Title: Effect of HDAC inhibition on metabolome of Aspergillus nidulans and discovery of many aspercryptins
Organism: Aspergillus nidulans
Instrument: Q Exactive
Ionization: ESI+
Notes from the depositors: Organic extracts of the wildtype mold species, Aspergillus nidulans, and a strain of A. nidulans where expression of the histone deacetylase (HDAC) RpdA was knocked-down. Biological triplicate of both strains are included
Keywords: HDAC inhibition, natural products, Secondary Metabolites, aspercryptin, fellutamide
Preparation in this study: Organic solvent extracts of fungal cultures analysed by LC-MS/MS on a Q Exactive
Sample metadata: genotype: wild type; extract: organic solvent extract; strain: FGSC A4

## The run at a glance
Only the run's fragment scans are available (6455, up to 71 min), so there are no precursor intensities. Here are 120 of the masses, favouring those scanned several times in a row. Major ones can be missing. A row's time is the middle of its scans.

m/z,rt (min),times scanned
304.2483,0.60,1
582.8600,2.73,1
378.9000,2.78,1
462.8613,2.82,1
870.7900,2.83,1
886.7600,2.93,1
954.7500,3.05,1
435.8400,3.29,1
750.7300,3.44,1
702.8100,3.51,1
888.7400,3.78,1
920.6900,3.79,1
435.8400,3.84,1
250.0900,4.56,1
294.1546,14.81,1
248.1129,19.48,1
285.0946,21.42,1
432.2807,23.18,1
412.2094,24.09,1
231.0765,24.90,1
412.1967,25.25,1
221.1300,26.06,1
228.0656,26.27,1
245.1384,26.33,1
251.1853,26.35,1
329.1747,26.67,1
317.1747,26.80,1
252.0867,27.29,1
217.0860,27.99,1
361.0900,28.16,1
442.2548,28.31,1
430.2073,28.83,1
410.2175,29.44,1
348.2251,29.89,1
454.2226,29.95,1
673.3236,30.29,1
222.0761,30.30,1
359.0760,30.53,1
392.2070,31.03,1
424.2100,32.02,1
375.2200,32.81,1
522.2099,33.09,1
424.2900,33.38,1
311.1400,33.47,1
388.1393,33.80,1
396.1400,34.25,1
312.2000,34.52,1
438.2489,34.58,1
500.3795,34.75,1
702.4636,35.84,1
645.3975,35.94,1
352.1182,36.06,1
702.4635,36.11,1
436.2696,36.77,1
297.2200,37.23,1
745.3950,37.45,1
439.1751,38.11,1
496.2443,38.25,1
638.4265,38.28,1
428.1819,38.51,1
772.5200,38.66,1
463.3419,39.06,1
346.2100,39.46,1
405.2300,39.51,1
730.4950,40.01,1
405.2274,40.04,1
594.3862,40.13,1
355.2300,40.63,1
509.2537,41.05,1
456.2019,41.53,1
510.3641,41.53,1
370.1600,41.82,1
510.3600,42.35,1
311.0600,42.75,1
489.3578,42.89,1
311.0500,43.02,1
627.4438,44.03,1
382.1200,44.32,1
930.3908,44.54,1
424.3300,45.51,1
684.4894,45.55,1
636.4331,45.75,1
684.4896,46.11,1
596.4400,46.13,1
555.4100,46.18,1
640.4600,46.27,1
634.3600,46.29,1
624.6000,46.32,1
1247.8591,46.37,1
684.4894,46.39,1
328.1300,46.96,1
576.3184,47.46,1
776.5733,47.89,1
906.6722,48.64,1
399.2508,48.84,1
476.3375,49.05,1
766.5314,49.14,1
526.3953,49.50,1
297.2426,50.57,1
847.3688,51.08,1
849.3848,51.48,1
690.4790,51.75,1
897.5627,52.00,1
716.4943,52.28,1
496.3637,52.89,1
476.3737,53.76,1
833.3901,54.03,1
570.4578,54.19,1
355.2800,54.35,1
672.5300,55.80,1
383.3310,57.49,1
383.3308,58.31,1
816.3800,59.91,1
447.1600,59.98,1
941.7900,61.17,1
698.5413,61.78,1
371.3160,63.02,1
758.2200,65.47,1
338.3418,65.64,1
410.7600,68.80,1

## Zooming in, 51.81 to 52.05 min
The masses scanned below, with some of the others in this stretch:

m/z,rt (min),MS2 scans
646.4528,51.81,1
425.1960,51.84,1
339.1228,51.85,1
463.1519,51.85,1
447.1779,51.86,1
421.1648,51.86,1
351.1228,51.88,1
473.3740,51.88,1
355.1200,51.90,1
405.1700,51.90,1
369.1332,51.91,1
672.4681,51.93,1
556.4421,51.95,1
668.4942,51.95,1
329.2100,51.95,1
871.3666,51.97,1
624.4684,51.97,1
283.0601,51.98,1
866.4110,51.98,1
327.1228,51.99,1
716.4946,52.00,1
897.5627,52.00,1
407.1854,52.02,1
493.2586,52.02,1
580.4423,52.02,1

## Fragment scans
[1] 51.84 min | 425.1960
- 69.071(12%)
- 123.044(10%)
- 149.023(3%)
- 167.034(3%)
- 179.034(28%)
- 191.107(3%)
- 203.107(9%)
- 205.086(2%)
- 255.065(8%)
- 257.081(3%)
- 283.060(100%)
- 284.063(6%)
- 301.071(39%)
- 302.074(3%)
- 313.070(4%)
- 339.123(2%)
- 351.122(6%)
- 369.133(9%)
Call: Ion formula C25H29O6+; adduct and structure open. Estimated probability 1.00.
Peak formulas, by exact mass: 369.133 = C21H21O6+ (C4H8 lost); 351.122 = C21H19O5+ (C4H10O lost); 301.071 = C16H13O6+; 283.060 = C16H11O5+; 255.065 = C15H11O4+; 203.107 = C13H15O2+; 179.034 = C9H7O4+; 123.044 = C7H7O2+; 69.071 = C5H9+

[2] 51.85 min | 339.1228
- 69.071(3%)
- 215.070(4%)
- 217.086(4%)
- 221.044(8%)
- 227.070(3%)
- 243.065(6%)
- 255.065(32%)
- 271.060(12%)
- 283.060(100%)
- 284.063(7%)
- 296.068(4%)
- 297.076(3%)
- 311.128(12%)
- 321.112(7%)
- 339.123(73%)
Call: Ion formula C20H19O5+; adduct and structure open. Estimated probability 1.00.
Peak formulas, by exact mass: 339.123 = C20H19O5+ precursor; 321.112 = C20H17O4+ (H2O lost); 311.128 = C19H19O4+ (CO lost); 283.060 = C16H11O5+ (C4H8 lost); 271.060 = C15H11O5+ (C5H8 lost); 255.065 = C15H11O4+ (C5H8O lost); 243.065 = C14H11O4+ (C6H8O lost); 221.044 = C11H9O5+; 215.070 = C13H11O3+

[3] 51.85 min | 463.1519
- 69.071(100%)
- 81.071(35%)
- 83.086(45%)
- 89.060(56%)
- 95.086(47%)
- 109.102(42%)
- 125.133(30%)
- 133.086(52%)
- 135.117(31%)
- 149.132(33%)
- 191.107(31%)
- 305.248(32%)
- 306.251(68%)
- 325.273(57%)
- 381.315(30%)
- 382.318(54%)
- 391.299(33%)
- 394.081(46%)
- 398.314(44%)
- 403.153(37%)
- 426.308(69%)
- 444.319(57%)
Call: C25H28KO6+; most likely C25H28O6 as [M+K]+. No structure assigned. Another ion of the same compound would help confirm this. Estimated probability 0.89.
Peak formulas, by exact mass: 394.081 = C20H19KO6+•; 191.107 = C12H15O2+; 149.132 = C11H17+; 135.117 = C10H15+; 125.133 = C9H17+; 109.102 = C8H13+; 95.086 = C7H11+; 83.086 = C6H11+; 81.071 = C6H9+; 69.071 = C5H9+

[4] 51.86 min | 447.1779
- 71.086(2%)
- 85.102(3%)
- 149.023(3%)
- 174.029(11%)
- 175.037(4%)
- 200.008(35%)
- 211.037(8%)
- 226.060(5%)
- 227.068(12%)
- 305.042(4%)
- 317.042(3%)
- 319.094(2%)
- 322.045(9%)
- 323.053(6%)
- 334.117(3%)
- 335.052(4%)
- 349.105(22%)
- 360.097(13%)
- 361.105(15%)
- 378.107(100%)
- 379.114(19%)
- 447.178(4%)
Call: [M+Na]+ of C25H28O6; a weak lead is arugosin A (hydroxy-aldehyde form), CC(C)=CCOc1c(C)cc(O)c(C(=O)c2c(O)ccc(CC=C(C)C)c2O)c1C=O or something close to it. Estimated probability 0.51.
Peak formulas, by exact mass: 447.178 = C25H28NaO6+ precursor; 379.114 = C20H20NaO6+ (C5H8 lost); 378.107 = C20H19NaO6+•; 361.105 = C20H18NaO5+ (C5H10O lost); 360.097 = C20H17NaO5+•; 349.105 = C19H18NaO5+ (C6H10O lost); 335.052 = C17H12NaO6+; 323.053 = C16H12NaO6+; 227.068 = C12H12NaO3+; 211.037 = C11H8NaO3+; 200.008 = C9H5NaO4+•; 174.029 = C8H7NaO3+•
Chance of each structure for C25H28O6 [M+Na]+: arugosin A (hydroxy-aldehyde form), CC(C)=CCOc1c(C)cc(O)c(C(=O)c2c(O)ccc(CC=C(C)C)c2O)c1C=O: 0.41; arugosin A (lactol form), CC(C)=CCOc1c(C)cc(O)c2c1C(O)Oc1ccc(CC=C(C)C)c(O)c1C2=O: 0.03; arugosin B, CC(C)=CCOc1c(C)cc(O)c2c1C(O)Oc1c(CC=C(C)C)ccc(O)c1C2=O: 0.03; Varioxiranol I, CC(C)=CCOc1c(C)cc(O)c2c1C(O)c1c(O)ccc(CC=C(C)C)c1OC2=O: 0.03; something else: 0.50

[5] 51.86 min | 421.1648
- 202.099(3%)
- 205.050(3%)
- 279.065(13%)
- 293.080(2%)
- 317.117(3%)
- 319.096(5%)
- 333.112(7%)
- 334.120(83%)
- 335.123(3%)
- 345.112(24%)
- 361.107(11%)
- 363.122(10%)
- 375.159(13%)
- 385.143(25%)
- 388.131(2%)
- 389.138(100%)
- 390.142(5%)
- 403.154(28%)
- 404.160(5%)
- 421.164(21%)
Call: Ion formula C25H25O6+; adduct and structure open. Estimated probability 0.99.
Peak formulas, by exact mass: 421.164 = C25H25O6+ precursor; 403.154 = C25H23O5+ (H2O lost); 389.138 = C24H21O5+ (CH4O lost); 385.143 = C25H21O4+ (2 H2O lost); 375.159 = C24H23O4+ (CH2O2 lost); 363.122 = C22H19O5+ (C3H6O lost); 361.107 = C22H17O5+ (C3H8O lost); 345.112 = C22H17O4+ (C3H8O2 lost); 334.120 = C21H18O4+•; 333.112 = C21H17O4+ (C4H8O2 lost); 319.096 = C20H15O4+; 279.065 = C17H11O4+

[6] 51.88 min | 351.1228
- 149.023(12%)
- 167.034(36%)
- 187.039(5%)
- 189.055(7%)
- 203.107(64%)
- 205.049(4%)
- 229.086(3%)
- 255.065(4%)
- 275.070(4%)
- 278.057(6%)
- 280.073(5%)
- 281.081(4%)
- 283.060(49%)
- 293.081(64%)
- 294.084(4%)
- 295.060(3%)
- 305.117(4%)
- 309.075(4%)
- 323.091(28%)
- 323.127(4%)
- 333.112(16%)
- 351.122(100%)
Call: Ion formula C21H19O5+; adduct and structure open. Estimated probability 0.99.
Peak formulas, by exact mass: 351.122 = C21H19O5+ precursor; 333.112 = C21H17O4+ (H2O lost); 323.091 = C19H15O5+ (C2H4 lost); 309.075 = C18H13O5+ (C3H6 lost); 305.117 = C20H17O3+ (CH2O2 lost); 295.060 = C17H11O5+ (C4H8 lost); 293.081 = C18H13O4+ (C3H6O lost); 283.060 = C16H11O5+ (C5H8 lost); 281.081 = C17H13O4+ (C4H6O lost); 275.070 = C18H11O3+ (C3H8O2 lost); 255.065 = C15H11O4+ (C6H8O lost); 229.086 = C14H13O3+; 205.049 = C11H9O4+; 203.107 = C13H15O2+; 189.055 = C11H9O3+; 187.039 = C11H7O3+; 167.034 = C8H7O4+; 149.023 = C8H5O3+

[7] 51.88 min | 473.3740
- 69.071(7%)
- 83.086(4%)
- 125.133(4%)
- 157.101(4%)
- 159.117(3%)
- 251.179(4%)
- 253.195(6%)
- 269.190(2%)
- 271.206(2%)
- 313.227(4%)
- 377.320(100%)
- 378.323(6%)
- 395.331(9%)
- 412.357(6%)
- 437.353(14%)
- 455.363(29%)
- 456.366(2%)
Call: Ion formula C29H49N2O3+; adduct and structure open. Estimated probability 0.92. Class: Steroids and steroid derivatives.
Peak formulas, by exact mass: 455.363 = C29H47N2O2+ (H2O lost); 437.353 = C29H45N2O+ (2 H2O lost); 412.357 = C28H46NO+ (CH3NO2 lost); 395.331 = C28H43O+ (CH6N2O2 lost); 377.320 = C28H41+; 253.195 = C19H25+; 157.101 = C12H13+; 69.071 = C5H9+

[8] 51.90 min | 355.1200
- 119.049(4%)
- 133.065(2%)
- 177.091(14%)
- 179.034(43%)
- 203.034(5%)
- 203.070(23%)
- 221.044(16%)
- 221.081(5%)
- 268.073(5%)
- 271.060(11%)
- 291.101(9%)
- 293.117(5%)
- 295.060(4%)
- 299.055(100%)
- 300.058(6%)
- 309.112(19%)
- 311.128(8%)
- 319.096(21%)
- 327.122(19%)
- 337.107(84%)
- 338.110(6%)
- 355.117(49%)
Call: Reads as metal adduct ion. Estimated probability 0.54.

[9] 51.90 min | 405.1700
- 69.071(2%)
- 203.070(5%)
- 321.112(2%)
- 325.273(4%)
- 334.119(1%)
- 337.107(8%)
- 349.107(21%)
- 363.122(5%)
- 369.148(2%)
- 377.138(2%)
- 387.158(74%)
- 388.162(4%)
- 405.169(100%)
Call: Ion formula C25H25O5+; adduct and structure open. Estimated probability 1.00.
Peak formulas, by exact mass: 405.169 = C25H25O5+ precursor; 387.158 = C25H23O4+ (H2O lost); 363.122 = C22H19O5+ (C3H6 lost); 349.107 = C21H17O5+ (C4H8 lost); 337.107 = C20H17O5+ (C5H8 lost); 203.070 = C12H11O3+

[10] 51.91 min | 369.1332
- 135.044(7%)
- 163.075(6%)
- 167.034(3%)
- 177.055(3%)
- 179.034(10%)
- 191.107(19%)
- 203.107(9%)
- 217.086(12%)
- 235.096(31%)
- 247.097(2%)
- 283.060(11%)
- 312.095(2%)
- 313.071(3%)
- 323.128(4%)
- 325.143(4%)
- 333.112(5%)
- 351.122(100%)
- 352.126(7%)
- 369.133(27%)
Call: Ion formula C21H21O6+; adduct and structure open. Estimated probability 1.00.
Peak formulas, by exact mass: 369.133 = C21H21O6+ precursor; 351.122 = C21H19O5+ (H2O lost); 333.112 = C21H17O4+ (2 H2O lost); 325.143 = C20H21O4+ (CO2 lost); 323.128 = C20H19O4+ (CH2O2 lost); 283.060 = C16H11O5+ (C5H10O lost); 235.096 = C13H15O4+; 217.086 = C13H13O3+; 203.107 = C13H15O2+; 191.107 = C12H15O2+; 179.034 = C9H7O4+; 163.075 = C10H11O2+; 135.044 = C8H7O2+

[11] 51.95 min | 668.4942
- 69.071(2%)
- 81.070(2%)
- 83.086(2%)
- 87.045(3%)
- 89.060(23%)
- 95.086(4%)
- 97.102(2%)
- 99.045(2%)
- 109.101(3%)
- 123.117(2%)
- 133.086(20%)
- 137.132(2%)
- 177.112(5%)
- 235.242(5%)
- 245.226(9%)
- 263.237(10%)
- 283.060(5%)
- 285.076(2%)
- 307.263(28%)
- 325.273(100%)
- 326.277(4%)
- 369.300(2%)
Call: C34H70NO11+; most likely C34H66O11 as [M+NH4]+. No structure assigned. Estimated probability 0.90.
Peak formulas, by exact mass: 325.273 = C20H37O3+; 307.263 = C20H35O2+; 263.237 = C18H31O+; 245.226 = C18H29+; 235.242 = C17H31+; 177.112 = C8H17O4+; 133.086 = C6H13O3+; 89.060 = C4H9O2+

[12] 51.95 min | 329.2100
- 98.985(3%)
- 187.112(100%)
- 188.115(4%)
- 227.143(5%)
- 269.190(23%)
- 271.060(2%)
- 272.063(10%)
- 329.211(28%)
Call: C21H29O3+; most likely C21H28O3 as [M+H]+. No structure assigned. Estimated probability 0.97. Class: Prenol lipids.
Peak formulas, by exact mass: 329.211 = C21H29O3+ precursor; 269.190 = C19H25O+ (C2H4O2 lost); 227.143 = C16H19O+; 187.112 = C13H15O+
Chance of each structure for C21H28O3 [M+H]+: methyl 7-oxodehydroabietate, COC(=O)C1(C)CCCC2(C)c3ccc(C(C)C)cc3C(=O)CC12: 0.49; COC(=O)C1(C)CCCC2(C)c3cc(O)c(C(C)C)cc3C=CC12: 0.14; C=C(C)c1cc(O)cc2c1CCC1C(C)(C(=O)OC)CCCC21C: 0.06; something else: 0.31

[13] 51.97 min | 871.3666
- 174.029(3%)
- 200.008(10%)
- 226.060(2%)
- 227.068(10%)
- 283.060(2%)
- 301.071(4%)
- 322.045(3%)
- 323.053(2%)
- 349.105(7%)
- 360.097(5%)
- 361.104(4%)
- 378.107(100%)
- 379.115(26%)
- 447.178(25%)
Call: Ion formula C50H56NaO12+; adduct and structure open. Estimated probability 0.98.
Peak formulas, by exact mass: 378.107 = C20H19NaO6+•; 361.104 = C20H18NaO5+; 349.105 = C19H18NaO5+; 227.068 = C12H12NaO3+
Chance of each structure for C25H28O6 [2M+Na]+: arugosin A (hydroxy-aldehyde form), CC(C)=CCOc1c(C)cc(O)c(C(=O)c2c(O)ccc(CC=C(C)C)c2O)c1C=O: 0.18; arugosin A (lactol form), CC(C)=CCOc1c(C)cc(O)c2c1C(O)Oc1ccc(CC=C(C)C)c(O)c1C2=O: 0.07; arugosin B, CC(C)=CCOc1c(C)cc(O)c2c1C(O)Oc1c(CC=C(C)C)ccc(O)c1C2=O: 0.05; something else: 0.70

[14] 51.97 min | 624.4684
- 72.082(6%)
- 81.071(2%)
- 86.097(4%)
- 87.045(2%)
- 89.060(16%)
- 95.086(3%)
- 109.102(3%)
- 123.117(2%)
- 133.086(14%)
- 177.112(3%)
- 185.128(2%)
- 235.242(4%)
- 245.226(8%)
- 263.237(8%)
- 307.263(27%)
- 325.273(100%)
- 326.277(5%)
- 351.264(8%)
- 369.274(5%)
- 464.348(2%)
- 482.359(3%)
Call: C32H66NO10+; most likely C32H62O10 as [M+NH4]+. No structure assigned. Estimated probability 0.91.
Peak formulas, by exact mass: 325.273 = C20H37O3+; 307.263 = C20H35O2+; 263.237 = C18H31O+; 245.226 = C18H29+; 235.242 = C17H31+; 133.086 = C6H13O3+; 89.060 = C4H9O2+

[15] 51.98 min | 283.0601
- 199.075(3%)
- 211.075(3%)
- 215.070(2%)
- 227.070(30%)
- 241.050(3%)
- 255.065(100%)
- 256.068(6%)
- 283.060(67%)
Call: Ion formula C16H11O5+; adduct and structure open. Estimated probability 1.00.
Peak formulas, by exact mass: 283.060 = C16H11O5+ precursor; 255.065 = C15H11O4+ (CO lost); 227.070 = C14H11O3+ (C2O2 lost)

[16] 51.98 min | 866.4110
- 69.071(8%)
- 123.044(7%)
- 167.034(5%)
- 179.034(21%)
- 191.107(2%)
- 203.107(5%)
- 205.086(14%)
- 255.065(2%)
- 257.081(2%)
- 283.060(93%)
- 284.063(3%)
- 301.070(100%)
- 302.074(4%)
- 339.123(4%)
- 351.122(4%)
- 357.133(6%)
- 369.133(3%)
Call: Tentative composition C50H60NO12+. Estimated probability 0.51.
Peak formulas, by exact mass: 357.133 = C20H21O6+; 351.122 = C21H19O5+; 301.070 = C16H13O6+; 283.060 = C16H11O5+; 205.086 = C12H13O3+; 203.107 = C13H15O2+; 179.034 = C9H7O4+; 167.034 = C8H7O4+; 123.044 = C7H7O2+; 69.071 = C5H9+

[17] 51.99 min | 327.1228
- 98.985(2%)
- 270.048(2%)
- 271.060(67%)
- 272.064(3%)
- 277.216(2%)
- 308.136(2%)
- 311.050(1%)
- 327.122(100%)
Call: C19H19O5+; most likely C19H18O5 as [M+H]+. No structure assigned. Estimated probability 0.91. Class: Benzopyrans.
Peak formulas, by exact mass: 327.122 = C19H19O5+ precursor; 271.060 = C15H11O5+ (C4H8 lost)

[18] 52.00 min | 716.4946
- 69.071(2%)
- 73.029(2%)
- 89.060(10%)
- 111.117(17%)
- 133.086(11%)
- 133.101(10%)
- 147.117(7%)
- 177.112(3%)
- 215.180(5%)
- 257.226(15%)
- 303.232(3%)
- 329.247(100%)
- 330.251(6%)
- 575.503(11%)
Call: Tentative composition C38H70NO11+. Estimated probability 0.69.
Peak formulas, by exact mass: 575.503 = C37H67O4+; 329.247 = C22H33O2+; 257.226 = C19H29+; 215.180 = C16H23+; 147.117 = C11H15+; 133.101 = C10H13+; 111.117 = C8H15+

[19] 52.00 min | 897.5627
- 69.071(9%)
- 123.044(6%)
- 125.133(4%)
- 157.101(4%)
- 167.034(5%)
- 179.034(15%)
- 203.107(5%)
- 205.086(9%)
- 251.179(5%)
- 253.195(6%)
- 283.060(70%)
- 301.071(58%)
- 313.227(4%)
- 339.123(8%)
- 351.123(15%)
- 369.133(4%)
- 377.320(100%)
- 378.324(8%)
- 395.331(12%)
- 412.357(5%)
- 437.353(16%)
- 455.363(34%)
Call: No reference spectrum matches. Formula: undetermined. Low-mass fragments fit 123.044 C7H7O2+, 69.071 C5H9+.

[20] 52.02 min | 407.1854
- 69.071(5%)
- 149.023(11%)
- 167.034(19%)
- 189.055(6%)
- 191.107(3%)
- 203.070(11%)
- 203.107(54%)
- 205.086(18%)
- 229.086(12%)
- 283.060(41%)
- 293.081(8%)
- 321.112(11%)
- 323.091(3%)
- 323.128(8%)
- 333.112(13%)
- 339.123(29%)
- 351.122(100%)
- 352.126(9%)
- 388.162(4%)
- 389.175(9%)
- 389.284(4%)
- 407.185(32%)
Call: Ion formula C25H27O5+; adduct and structure open. Estimated probability 1.00.
Peak formulas, by exact mass: 407.185 = C25H27O5+ precursor; 389.175 = C25H25O4+ (H2O lost); 351.122 = C21H19O5+ (C4H8 lost); 339.123 = C20H19O5+ (C5H8 lost); 333.112 = C21H17O4+ (C4H10O lost); 323.128 = C20H19O4+ (C5H8O lost); 321.112 = C20H17O4+ (C5H10O lost); 293.081 = C18H13O4+; 283.060 = C16H11O5+; 229.086 = C14H13O3+; 205.086 = C12H13O3+; 203.107 = C13H15O2+; 203.070 = C12H11O3+; 189.055 = C11H9O3+; 167.034 = C8H7O4+; 149.023 = C8H5O3+; 69.071 = C5H9+

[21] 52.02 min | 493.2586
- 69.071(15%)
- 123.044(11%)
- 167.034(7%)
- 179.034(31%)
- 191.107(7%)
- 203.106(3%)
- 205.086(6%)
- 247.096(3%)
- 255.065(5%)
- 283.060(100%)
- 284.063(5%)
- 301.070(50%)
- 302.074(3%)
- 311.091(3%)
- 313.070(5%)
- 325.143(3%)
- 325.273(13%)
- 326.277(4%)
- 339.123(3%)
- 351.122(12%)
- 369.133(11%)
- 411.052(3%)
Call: [M+H]+ of C30H36O6; a weak lead is Arugosin G, CC(C)=CCOc1c(C)cc(O)c2c1C(O)Oc1c(CC=C(C)C)cc(CC=C(C)C)c(O)c1C2=O or something close to it. Estimated probability 0.50.
Peak formulas, by exact mass: 369.133 = C21H21O6+; 351.122 = C21H19O5+; 313.070 = C17H13O6+; 301.070 = C16H13O6+; 283.060 = C16H11O5+; 255.065 = C15H11O4+; 205.086 = C12H13O3+; 191.107 = C12H15O2+; 179.034 = C9H7O4+; 167.034 = C8H7O4+; 123.044 = C7H7O2+; 69.071 = C5H9+
Chance of each structure for C30H36O6 [M+H]+: Arugosin G, CC(C)=CCOc1c(C)cc(O)c2c1C(O)Oc1c(CC=C(C)C)cc(CC=C(C)C)c(O)c1C2=O: 0.10; something else: 0.90

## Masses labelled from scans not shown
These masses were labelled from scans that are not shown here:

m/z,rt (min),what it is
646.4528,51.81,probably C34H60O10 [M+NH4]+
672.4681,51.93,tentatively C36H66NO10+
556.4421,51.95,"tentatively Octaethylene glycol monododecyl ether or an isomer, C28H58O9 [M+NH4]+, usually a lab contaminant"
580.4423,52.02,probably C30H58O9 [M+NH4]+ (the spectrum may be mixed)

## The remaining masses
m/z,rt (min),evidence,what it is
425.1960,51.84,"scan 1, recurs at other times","C25H29O6+ (perhaps background, or a peak's tail)"
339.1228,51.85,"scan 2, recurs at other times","C20H19O5+ (perhaps background, or a peak's tail)"
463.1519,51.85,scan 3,probably C25H28O6 [M+K]+
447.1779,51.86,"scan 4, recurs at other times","tentatively arugosin A (hydroxy-aldehyde form) or an isomer, C25H28O6 [M+Na]+ (perhaps background, or a peak's tail)"
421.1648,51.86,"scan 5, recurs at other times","C25H25O6+ (perhaps background, or a peak's tail)"
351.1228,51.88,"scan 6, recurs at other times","C21H19O5+ (perhaps background, or a peak's tail)"
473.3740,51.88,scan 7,C29H49N2O3+
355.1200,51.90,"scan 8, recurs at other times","probably a metal adduct ion (perhaps background, or a peak's tail)"
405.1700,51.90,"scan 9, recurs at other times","C25H25O5+ (perhaps background, or a peak's tail)"
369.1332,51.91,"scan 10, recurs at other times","C21H21O6+ (perhaps background, or a peak's tail)"
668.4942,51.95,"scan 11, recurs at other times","probably C34H66O11 [M+NH4]+ (perhaps background, or a peak's tail)"
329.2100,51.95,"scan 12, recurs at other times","probably C21H28O3 [M+H]+ (perhaps background, or a peak's tail)"
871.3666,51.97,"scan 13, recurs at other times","C50H56NaO12+ (perhaps background, or a peak's tail)"
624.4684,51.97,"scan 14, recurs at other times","probably C32H62O10 [M+NH4]+ (perhaps background, or a peak's tail)"
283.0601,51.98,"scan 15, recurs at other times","C16H11O5+ (perhaps background, or a peak's tail)"
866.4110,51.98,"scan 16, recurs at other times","tentatively C50H60NO12+ (perhaps background, or a peak's tail)"
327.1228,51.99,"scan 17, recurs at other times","probably C19H18O5 [M+H]+ (perhaps background, or a peak's tail)"
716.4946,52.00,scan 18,tentatively C38H70NO11+
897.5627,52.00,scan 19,not assigned
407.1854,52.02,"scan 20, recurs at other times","C25H27O5+ (perhaps background, or a peak's tail)"
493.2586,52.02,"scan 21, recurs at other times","tentatively Arugosin G or an isomer, C30H36O6 [M+H]+ (perhaps background, or a peak's tail)"